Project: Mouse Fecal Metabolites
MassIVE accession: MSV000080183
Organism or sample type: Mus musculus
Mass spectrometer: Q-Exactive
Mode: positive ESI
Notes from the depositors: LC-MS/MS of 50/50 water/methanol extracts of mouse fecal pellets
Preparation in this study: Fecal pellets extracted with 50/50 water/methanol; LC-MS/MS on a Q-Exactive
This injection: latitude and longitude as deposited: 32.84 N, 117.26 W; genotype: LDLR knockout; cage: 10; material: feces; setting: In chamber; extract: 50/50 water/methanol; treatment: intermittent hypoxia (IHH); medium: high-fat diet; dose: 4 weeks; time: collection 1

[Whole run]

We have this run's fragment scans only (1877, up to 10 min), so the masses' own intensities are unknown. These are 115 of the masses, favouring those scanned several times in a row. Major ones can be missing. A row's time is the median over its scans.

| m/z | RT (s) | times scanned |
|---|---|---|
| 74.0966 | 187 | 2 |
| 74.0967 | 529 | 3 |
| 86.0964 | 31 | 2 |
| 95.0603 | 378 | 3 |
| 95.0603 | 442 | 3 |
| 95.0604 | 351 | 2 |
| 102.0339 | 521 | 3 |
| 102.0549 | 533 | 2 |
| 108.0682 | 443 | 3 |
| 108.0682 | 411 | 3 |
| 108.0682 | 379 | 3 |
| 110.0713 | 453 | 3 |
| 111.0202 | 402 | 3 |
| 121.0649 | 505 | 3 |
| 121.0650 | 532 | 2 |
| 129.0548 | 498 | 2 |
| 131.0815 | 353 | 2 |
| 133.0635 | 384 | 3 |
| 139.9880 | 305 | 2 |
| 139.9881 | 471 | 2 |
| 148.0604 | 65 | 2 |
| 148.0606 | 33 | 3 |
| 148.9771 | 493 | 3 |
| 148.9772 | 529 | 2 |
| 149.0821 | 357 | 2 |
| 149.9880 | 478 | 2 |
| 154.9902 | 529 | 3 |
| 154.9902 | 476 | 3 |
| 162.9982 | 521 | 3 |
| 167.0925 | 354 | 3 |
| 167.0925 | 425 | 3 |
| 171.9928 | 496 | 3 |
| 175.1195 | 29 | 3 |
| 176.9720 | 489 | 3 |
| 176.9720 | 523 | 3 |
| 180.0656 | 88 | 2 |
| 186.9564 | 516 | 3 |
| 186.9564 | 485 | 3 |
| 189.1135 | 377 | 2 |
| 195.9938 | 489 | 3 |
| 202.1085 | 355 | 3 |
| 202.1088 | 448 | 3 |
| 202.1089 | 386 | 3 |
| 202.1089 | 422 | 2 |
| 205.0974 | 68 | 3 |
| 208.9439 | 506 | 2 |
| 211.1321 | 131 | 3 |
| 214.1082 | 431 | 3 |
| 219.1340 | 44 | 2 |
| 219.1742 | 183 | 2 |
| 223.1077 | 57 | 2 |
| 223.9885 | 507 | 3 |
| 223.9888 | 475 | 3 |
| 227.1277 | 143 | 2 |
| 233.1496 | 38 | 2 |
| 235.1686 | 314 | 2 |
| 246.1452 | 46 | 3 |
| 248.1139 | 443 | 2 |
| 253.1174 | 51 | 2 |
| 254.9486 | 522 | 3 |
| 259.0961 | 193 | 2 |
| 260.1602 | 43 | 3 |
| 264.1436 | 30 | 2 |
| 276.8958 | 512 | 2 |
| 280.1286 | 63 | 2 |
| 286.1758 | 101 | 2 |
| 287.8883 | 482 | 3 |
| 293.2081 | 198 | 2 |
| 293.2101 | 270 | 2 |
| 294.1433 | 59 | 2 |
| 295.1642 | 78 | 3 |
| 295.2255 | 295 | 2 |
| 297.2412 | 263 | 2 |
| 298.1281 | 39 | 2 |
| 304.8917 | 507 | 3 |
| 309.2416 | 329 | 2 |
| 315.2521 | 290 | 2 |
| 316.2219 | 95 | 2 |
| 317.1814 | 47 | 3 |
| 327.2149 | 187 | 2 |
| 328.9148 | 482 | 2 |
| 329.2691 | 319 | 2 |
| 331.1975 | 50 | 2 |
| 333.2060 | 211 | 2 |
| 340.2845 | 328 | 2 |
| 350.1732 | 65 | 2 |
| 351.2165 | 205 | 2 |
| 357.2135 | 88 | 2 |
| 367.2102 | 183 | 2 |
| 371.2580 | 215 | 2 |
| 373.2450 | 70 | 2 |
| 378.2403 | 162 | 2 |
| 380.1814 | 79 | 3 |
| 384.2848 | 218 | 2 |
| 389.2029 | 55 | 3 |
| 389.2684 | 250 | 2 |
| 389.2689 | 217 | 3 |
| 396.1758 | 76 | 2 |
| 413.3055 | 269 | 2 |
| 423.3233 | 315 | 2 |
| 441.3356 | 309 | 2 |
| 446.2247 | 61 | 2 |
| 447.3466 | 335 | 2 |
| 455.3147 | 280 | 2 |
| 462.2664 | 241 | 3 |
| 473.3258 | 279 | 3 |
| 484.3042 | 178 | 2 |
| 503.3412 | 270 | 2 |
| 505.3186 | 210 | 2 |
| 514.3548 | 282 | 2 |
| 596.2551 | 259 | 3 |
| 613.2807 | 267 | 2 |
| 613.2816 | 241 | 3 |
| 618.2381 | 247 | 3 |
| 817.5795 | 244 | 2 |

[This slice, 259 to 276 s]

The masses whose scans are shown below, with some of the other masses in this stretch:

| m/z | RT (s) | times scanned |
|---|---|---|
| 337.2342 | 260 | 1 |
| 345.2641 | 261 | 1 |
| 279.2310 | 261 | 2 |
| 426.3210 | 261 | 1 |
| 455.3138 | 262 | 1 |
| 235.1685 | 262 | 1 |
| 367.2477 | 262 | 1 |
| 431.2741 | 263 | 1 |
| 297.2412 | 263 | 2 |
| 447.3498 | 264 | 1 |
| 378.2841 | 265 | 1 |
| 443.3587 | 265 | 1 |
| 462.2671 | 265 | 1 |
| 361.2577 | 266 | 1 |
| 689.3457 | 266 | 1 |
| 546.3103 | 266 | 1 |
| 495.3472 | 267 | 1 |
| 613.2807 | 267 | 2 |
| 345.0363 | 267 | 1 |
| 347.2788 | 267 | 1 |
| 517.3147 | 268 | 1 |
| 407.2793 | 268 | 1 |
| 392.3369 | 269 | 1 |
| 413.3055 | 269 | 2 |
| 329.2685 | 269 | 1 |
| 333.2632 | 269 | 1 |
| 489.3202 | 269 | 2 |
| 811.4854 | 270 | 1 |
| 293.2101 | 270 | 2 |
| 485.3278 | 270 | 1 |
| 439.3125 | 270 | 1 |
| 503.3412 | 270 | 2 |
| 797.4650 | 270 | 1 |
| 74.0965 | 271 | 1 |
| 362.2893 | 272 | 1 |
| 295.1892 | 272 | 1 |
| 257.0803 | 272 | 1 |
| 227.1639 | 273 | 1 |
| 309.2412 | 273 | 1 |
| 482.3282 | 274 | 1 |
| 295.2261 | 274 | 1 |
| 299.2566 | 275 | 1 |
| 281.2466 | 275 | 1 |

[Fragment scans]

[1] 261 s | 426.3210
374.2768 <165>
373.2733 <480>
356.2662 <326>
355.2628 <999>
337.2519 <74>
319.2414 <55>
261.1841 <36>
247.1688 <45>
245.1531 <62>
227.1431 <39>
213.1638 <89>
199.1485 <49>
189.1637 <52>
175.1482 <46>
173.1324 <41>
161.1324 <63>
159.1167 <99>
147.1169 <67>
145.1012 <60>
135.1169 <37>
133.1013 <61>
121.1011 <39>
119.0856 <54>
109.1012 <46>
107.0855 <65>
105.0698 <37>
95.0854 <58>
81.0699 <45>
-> Fragments: 373.2733 C24H37O3+, 355.2628 C24H35O2+, 159.1167 C12H15+. C24H40O5, seen as [M+NH4]+. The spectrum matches cholic acid, CC(CCC(=O)O)C1CCC2C3C(O)CC4CC(O)CCC4(C)C3CC(O)C12C (MSI level 2). Stereochemistry is not determined.

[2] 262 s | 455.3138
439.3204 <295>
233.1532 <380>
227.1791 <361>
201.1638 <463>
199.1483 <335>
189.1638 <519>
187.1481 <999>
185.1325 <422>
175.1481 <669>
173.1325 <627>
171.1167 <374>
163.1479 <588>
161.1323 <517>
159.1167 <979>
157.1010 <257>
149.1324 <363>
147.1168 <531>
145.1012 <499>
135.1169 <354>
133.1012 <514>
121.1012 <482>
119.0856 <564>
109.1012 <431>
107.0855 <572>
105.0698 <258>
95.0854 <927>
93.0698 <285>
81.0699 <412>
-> Fragments: 187.1481 C14H19+, 175.1481 C13H19+, 159.1167 C12H15+, 95.0854 C7H11+. Level 3: related to the [M+H-H2O]+ ion of Asiatic Acid, CC1CCC2(C(=O)O)CCC3(C)C(=CCC4C5(C)CC(O)C(O)C(C)(CO)C5CCC43C)C2C1C, with -CH4 (-16.0313 Da). 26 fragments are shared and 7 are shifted. Ion formula C29H43O4+. The scaffold is a hypothesis.

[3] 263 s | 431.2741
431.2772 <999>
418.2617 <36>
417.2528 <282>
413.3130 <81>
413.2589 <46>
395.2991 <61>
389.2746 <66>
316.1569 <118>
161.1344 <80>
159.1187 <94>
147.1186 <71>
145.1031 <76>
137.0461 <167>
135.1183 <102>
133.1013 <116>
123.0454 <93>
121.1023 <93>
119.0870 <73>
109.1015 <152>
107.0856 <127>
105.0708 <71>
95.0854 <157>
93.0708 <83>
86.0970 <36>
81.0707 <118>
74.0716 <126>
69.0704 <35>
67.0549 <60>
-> Appears at about the same time as scan 1, and together they fit one molecule, C24H40O5, as [M+NH4]+ there and [M+Na]+ here. Without that clue: Precursor loses HCl to 395.2991. Small ions: 133.1013 C10H13+, 109.1015 C8H13+, 107.0856 C8H11+, 81.0707 C6H9+, 74.0716 C2H8N3+. Formula: undetermined. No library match.

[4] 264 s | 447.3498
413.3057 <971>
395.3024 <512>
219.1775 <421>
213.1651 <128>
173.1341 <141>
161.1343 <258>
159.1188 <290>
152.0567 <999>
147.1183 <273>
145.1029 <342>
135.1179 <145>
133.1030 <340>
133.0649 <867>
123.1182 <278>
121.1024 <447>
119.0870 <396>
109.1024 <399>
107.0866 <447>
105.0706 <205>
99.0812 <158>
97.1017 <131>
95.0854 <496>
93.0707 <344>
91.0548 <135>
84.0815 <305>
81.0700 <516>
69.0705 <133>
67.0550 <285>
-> Small ions: 121.1024 C9H13+, 109.1024 C8H13+, 107.0866 C8H11+, 93.0707 C7H9+, 81.0700 C6H9+. Formula: undetermined. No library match.

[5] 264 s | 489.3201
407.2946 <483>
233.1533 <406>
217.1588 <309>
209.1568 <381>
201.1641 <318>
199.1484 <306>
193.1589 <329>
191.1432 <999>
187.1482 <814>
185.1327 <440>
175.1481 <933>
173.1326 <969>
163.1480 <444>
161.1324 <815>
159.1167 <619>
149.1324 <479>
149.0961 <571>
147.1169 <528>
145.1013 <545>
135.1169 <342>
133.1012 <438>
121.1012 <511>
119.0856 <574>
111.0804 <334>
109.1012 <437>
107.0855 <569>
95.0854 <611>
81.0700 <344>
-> Level 3: related to the [M+H]+ ion of Bridgesigenin A, CC1(CO)CC2C3=CCC4C5(C)CCC(O)C(C)(C)C5CCC4(C)C3(C)C3CC2(CC1O)C(=O)O3, with +O -CH2 (+1.9793 Da). (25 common, 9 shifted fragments) Likely C29H44O6, observed as [M+H]+. Treat the relationship as a lead only.

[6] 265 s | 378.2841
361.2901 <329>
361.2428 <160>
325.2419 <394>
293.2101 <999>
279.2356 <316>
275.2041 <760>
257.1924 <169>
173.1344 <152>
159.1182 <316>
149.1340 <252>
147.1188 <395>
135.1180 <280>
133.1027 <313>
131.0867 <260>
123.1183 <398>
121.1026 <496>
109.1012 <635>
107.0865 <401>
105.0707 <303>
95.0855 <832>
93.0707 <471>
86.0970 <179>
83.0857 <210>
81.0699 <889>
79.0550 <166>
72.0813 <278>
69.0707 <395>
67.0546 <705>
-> Fragments: 293.2101 C18H29O3+, 95.0855 C7H11+, 81.0699 C6H9+. The ion is C19H40NO6+.

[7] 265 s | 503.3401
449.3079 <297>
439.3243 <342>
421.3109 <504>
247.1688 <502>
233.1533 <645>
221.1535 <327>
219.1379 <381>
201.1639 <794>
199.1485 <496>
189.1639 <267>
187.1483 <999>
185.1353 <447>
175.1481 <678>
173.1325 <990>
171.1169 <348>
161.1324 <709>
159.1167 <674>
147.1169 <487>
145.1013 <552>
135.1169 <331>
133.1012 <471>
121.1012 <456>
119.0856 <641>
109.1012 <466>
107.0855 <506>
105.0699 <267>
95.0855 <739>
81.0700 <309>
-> Assigned ions: 201.1639 C15H21+, 187.1483 C14H19+, 173.1325 C13H17+. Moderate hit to ilexgeninA, CC1CCC2(C(=O)O)CCC3(C)C(=CCC4C5(C)CCC(O)C(C)(C(=O)O)C5CCC43C)C2C1(C)O; C30H46O6 as [M+H]+. The formula is firmer than the structure.

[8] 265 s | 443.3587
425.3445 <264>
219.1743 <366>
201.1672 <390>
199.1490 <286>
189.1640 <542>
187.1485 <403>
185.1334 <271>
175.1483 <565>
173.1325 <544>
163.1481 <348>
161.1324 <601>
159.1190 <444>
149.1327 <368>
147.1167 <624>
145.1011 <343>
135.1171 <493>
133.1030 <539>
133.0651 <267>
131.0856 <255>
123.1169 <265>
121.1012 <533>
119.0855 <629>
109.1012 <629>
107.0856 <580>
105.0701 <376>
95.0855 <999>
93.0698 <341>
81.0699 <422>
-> Small ions: 135.1171 C10H15+, 121.1012 C9H13+, 119.0855 C9H11+, 109.1012 C8H13+, 107.0856 C8H11+. Candidate ion formulas, none certain: C23H47N4O4+, score 0.18; C26H51O3S+, score 0.13. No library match.

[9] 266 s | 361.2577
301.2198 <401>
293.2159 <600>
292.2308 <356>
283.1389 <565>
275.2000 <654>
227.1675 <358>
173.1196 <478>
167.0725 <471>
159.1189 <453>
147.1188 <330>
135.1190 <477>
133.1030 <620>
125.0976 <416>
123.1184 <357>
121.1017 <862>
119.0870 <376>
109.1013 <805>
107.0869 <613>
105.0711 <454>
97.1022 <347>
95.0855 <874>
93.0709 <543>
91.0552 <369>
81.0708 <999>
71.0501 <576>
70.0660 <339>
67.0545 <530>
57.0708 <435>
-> Small ions: 121.1017 C9H13+, 109.1013 C8H13+, 107.0869 C8H11+, 95.0855 C7H11+, 81.0708 C6H9+. Formula: undetermined. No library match.

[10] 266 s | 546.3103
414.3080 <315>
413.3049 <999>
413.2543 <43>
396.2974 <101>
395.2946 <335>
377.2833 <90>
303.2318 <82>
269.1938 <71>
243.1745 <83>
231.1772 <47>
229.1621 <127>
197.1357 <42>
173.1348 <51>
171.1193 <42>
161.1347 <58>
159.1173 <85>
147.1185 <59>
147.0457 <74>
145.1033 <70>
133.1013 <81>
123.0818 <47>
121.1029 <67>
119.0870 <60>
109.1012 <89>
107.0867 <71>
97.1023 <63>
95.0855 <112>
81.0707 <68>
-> Peaks explained: 413.3049 C24H45O3S+, 395.2946 C24H43O2S+, 229.1621 C13H25OS+, 95.0855 C7H11+. Ion formula probably C27H48NO8S+.

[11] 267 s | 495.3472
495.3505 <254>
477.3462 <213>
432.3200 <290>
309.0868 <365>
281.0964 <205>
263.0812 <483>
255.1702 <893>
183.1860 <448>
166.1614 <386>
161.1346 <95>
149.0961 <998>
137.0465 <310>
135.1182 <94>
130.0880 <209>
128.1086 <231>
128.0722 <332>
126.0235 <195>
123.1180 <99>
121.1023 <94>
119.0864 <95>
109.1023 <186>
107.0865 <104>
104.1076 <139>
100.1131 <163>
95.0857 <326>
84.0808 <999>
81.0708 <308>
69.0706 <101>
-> Small ions: 109.1023 C8H13+, 100.1131 C6H14N+, 95.0857 C7H11+, 84.0808 C5H10N+, 81.0708 C6H9+. Formula: undetermined. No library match.

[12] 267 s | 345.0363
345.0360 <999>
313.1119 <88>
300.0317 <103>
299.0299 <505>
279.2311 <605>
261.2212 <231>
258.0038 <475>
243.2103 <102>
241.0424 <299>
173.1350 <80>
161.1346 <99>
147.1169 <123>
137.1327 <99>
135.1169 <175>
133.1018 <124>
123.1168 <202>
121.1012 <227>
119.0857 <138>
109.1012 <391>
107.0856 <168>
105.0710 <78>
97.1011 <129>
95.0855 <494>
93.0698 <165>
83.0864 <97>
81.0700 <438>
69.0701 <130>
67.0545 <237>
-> Precursor loses CH2O2 to 299.0299. Fragments: 299.0299 C15H11N2OS2+, 258.0038 C13H8NOS2+, 241.0424 C13H9N2OS+, 67.0545 C5H7+. C16H13N2O3S2+; most likely C16H12N2O3S2 as [M+H]+. No structure assigned.

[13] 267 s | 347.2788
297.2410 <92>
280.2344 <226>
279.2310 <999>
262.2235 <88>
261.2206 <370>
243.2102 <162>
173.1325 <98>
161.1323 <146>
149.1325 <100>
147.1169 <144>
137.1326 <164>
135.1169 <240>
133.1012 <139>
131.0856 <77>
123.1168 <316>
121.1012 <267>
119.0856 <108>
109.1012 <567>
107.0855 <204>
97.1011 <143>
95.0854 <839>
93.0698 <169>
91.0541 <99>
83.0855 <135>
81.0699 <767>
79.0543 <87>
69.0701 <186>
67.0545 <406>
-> Fragments: 279.2310 C18H31O2+, 95.0854 C7H11+. C19H39O5+; most likely C19H38O5 as [M+H]+. No structure assigned. Likely class: Fatty Acyls.
Chance of each structure for C19H38O5 [M+H]+: methyl 9,10,18-trihydroxyoctadecanoate, COC(=O)CCCCCCCC(O)C(O)CCCCCCCCO, p=0.04 | 9,18-dihydroxy-10-methoxyoctadecanoic acid, COC(CCCCCCCCO)C(O)CCCCCCCC(=O)O, p=0.04 | 10,18-dihydroxy-9-methoxyoctadecanoic acid, COC(CCCCCCCC(=O)O)C(O)CCCCCCCCO, p=0.04 | not listed, p=0.88

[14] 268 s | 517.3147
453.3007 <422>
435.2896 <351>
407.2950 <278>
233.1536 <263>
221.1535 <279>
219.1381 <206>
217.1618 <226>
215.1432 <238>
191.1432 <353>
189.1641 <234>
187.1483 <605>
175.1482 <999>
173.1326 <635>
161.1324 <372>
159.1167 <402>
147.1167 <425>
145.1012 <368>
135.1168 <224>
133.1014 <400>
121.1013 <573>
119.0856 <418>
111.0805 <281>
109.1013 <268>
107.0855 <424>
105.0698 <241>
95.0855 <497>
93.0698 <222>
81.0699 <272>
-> Fragment formulas: 187.1483 C14H19+, 175.1482 C13H19+, 173.1326 C13H17+, 121.1013 C9H13+. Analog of ilexgeninA (CC1CCC2(C(=O)O)CCC3(C)C(=CCC4C5(C)CCC(O)C(C)(C(=O)O)C5CCC43C)C2C1(C)O); mass difference +13.9793, +O -H2. 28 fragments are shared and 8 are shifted. So [M+H]+ of C30H44O7. Reads as CH2 oxidized to a carbonyl. The formula is firmer than the structure.

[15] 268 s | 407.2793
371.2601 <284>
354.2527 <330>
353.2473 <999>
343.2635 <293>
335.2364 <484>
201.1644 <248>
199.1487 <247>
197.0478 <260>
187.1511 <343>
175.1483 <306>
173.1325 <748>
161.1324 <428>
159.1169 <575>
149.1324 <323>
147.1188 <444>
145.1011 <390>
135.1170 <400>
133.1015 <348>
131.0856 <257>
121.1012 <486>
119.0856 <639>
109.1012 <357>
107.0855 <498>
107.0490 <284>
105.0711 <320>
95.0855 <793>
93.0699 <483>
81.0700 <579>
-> C24H39O5+; most likely C24H38O5 as [M+H]+. No structure assigned. Likely class: Steroids and steroid derivatives.
Chance of each structure for C24H38O5 [M+H]+: CC(CCC(=O)O)C1CCC2C3C(=O)C(O)C4CC(O)CCC4(C)C3CCC12C, p=0.14 | 3alpha,12beta-Dihydroxy-11-oxo-5beta-cholan-24-oic Acid, CC(CCC(=O)O)C1CCC2C3CCC4CC(O)CCC4(C)C3C(=O)C(O)C12C, p=0.06 | 7-Ketodeoxycholic acid, CC(CCC(=O)O)C1CCC2C3C(=O)CC4CC(O)CCC4(C)C3CC(O)C12C, p=0.04 | CC(CCC(=O)O)C1CCC2C3CCC4CC(O)CCC4(C)C3CC(=O)OC12C, p=0.04 | not listed, p=0.72

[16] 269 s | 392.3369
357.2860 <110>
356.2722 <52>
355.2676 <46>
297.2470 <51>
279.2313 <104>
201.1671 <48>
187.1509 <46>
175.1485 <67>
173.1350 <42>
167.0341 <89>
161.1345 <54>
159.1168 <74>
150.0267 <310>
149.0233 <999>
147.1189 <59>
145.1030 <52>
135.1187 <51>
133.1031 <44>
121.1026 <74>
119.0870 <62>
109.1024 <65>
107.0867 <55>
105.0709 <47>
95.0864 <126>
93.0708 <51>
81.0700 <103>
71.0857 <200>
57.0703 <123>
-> Small ions: 121.1026 C9H13+, 95.0864 C7H11+, 81.0700 C6H9+, 71.0857 C5H11+, 57.0703 C4H9+. Formula: undetermined. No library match.

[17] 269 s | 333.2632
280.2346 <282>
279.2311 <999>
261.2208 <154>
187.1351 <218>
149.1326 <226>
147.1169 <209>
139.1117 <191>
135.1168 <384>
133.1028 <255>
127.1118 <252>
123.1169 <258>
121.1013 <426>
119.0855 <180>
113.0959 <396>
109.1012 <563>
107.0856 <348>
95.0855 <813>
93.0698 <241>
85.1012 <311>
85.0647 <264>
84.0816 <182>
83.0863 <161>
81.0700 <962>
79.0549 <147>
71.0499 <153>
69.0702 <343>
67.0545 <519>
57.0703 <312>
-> Precursor loses 3 H2O to 279.2311. Small ions: 121.1013 C9H13+, 109.1012 C8H13+, 95.0855 C7H11+, 81.0700 C6H9+, 67.0545 C5H7+. Formula: undetermined. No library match.

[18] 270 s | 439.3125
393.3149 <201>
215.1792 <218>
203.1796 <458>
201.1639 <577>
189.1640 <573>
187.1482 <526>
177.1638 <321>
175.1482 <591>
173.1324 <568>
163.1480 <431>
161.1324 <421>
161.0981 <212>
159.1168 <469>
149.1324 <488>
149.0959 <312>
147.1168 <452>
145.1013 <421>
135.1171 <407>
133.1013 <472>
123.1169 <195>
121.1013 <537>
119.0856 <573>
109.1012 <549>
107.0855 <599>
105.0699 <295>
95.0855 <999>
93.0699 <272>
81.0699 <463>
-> Small ions: 121.1013 C9H13+, 119.0856 C9H11+, 109.1012 C8H13+, 107.0855 C8H11+, 95.0855 C7H11+. Formula: undetermined. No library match.

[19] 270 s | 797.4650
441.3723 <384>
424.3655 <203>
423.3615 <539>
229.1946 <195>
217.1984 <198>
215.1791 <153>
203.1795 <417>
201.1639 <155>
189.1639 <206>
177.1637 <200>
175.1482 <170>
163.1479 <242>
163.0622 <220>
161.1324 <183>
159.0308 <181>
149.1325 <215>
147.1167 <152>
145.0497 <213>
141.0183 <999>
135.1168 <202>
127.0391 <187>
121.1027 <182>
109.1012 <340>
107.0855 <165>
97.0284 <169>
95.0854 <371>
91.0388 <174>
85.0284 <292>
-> Peaks explained: 441.3723 C30H49O2+, 423.3615 C30H47O+, 203.1795 C15H23+, 141.0183 C6H5O4+. [M+H]+ of C42H68O14; a weak lead is Soyasaponin III, CC1(C)CC(O)C2(C)CCC3(C)C(=CCC4C5(C)CCC(OC6OC(C(=O)O)C(O)C(O)C6OC6OC(CO)C(O)C(O)C6O)C(C)(CO)C5CCC43C)C2C1 or something close to it.
Chance of each structure for C42H68O14 [M+H]+: Soyasaponin III, CC1(C)CC(O)C2(C)CCC3(C)C(=CCC4C5(C)CCC(OC6OC(C(=O)O)C(O)C(O)C6OC6OC(CO)C(O)C(O)C6O)C(C)(CO)C5CCC43C)C2C1, p=0.29 | not listed, p=0.71

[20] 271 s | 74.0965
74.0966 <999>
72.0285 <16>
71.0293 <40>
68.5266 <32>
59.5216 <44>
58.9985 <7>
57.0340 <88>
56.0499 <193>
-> Ion formula probably C4H12N+. A better scan would help confirm this.

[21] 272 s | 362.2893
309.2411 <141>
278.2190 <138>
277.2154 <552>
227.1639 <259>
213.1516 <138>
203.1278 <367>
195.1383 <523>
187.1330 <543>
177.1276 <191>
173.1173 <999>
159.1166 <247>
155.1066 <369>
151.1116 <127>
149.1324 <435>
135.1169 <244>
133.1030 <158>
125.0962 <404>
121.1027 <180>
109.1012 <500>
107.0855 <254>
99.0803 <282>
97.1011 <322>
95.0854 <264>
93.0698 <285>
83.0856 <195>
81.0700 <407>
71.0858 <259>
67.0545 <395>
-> Peaks explained: 277.2154 C18H29O2+, 195.1383 C12H19O2+, 187.1330 C10H19O3+, 173.1173 C9H17O3+, 149.1324 C11H17+, 109.1012 C8H13+. C19H40NO5+; most likely C19H36O5 as [M+NH4]+. No structure assigned.

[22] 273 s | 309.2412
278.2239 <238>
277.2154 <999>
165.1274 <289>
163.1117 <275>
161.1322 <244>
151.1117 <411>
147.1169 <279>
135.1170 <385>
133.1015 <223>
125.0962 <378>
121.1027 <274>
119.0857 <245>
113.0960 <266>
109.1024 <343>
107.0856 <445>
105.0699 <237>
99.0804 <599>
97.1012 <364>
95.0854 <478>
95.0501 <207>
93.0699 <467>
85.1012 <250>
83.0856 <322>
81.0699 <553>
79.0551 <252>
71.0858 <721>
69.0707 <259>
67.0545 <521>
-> Elutes with scan 21, and the two masses fit one molecule, C19H36O5, as [M+NH4]+ there and [M+H-2H2O]+ here. From this scan alone: Precursor loses CH4O to 277.2154. Peaks explained: 277.2154 C18H29O2+, 71.0858 C5H11+. Tentatively the lipid FA 18:3;O methyl ester (C19H32O3, [M+H]+).

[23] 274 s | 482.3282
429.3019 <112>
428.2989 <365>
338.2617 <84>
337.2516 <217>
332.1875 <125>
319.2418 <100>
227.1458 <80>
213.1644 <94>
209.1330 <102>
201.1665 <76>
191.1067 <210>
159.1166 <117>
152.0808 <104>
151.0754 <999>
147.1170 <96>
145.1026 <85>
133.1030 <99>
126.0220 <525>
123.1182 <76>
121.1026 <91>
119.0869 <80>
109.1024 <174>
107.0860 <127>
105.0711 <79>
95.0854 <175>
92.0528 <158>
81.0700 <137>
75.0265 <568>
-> Precursor loses 3 H2O to 428.2989. [M+H]+ of C27H47NO4S; a weak lead is CSCCNC(=O)CCC(C)C1CCC2C3C(O)CC4CC(O)CCC4(C)C3CC(O)C12C or something close to it. Likely class: Steroids and steroid derivatives.
Chance of each structure for C27H47NO4S [M+H]+: CSCCNC(=O)CCC(C)C1CCC2C3C(O)CC4CC(O)CCC4(C)C3CC(O)C12C, p=0.40 | CSCCNC(=O)CCC(C)C1CCC2C3C(O)C(O)C4CC(O)CCC4(C)C3CCC12C, p=0.13 | not listed, p=0.47

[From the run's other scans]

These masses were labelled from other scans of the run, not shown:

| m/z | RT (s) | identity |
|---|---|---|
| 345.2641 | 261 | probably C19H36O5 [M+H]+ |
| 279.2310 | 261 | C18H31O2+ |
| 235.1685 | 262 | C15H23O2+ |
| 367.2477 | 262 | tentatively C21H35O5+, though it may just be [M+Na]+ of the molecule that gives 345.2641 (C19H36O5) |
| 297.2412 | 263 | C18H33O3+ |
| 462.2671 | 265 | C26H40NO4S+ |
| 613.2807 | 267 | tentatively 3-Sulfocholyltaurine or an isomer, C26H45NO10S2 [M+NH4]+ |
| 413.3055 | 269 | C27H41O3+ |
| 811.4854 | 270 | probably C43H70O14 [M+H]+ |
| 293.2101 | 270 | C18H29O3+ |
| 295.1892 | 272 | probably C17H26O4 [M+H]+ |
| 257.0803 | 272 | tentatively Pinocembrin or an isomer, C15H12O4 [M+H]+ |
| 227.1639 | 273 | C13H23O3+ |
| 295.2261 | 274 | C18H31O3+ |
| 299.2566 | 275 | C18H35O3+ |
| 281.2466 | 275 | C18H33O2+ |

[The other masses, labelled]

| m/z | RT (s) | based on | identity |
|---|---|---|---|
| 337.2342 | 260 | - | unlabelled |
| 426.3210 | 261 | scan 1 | putatively cholic acid, C24H40O5 [M+NH4]+ |
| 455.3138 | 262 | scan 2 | C29H43O4+ |
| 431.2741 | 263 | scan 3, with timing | probably [M+Na]+ of the molecule that gives 426.3210 (putatively cholic acid) |
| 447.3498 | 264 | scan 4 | unlabelled |
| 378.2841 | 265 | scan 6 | C19H40NO6+ |
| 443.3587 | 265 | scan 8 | unlabelled |
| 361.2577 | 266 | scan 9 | unlabelled |
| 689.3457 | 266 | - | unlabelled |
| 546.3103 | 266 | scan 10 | tentatively C27H48NO8S+ |
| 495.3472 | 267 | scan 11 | unlabelled |
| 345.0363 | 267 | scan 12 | probably C16H12N2O3S2 [M+H]+ |
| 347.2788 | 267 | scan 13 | probably C19H38O5 [M+H]+ |
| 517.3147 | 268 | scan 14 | probably C30H44O7 [M+H]+ |
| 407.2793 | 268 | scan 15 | probably C24H38O5 [M+H]+ |
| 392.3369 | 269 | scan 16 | unlabelled |
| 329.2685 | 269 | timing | probably [M+H-H2O]+ of the molecule that gives 347.2788 (C19H38O5) |
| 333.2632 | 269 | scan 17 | unlabelled |
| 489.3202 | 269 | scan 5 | probably C29H44O6 [M+H]+ |
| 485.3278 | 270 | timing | probably [M+H-H2O]+ of the molecule that gives 503.3412 (tentatively ilexgeninA or an isomer) |
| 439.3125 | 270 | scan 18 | unlabelled |
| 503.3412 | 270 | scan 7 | tentatively ilexgeninA or an isomer, C30H46O6 [M+H]+ |
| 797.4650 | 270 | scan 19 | tentatively Soyasaponin III or an isomer, C42H68O14 [M+H]+ |
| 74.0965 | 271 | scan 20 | tentatively C4H12N+ |
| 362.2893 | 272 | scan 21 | probably C19H36O5 [M+NH4]+ |
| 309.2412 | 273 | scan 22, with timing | tentatively FA 18:3;O methyl ester, C19H32O3 [M+H]+, though it may just be [M+H-2H2O]+ of the molecule that gives 362.2893 (C19H36O5) |
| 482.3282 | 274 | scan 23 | tentatively CSCCNC(=O)CCC(C)C1CCC2C3C(O)CC4CC(O)CCC4(C)C3CC(O)C12C or an isomer, C27H47NO4S [M+H]+ |

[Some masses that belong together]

- At 261 s, 2 masses probably come from one molecule, putatively cholic acid (C24H40O5): 426.3210 [M+NH4]+ and 431.2741 [M+Na]+.
- At 267 s, 2 masses probably come from one molecule, C19H38O5: 347.2788 [M+H]+ and 329.2685 [M+H-H2O]+.
- At 270 s, 2 masses probably come from one molecule, tentatively ilexgeninA or an isomer (C30H46O6): 503.3412 [M+H]+ and 485.3278 [M+H-H2O]+.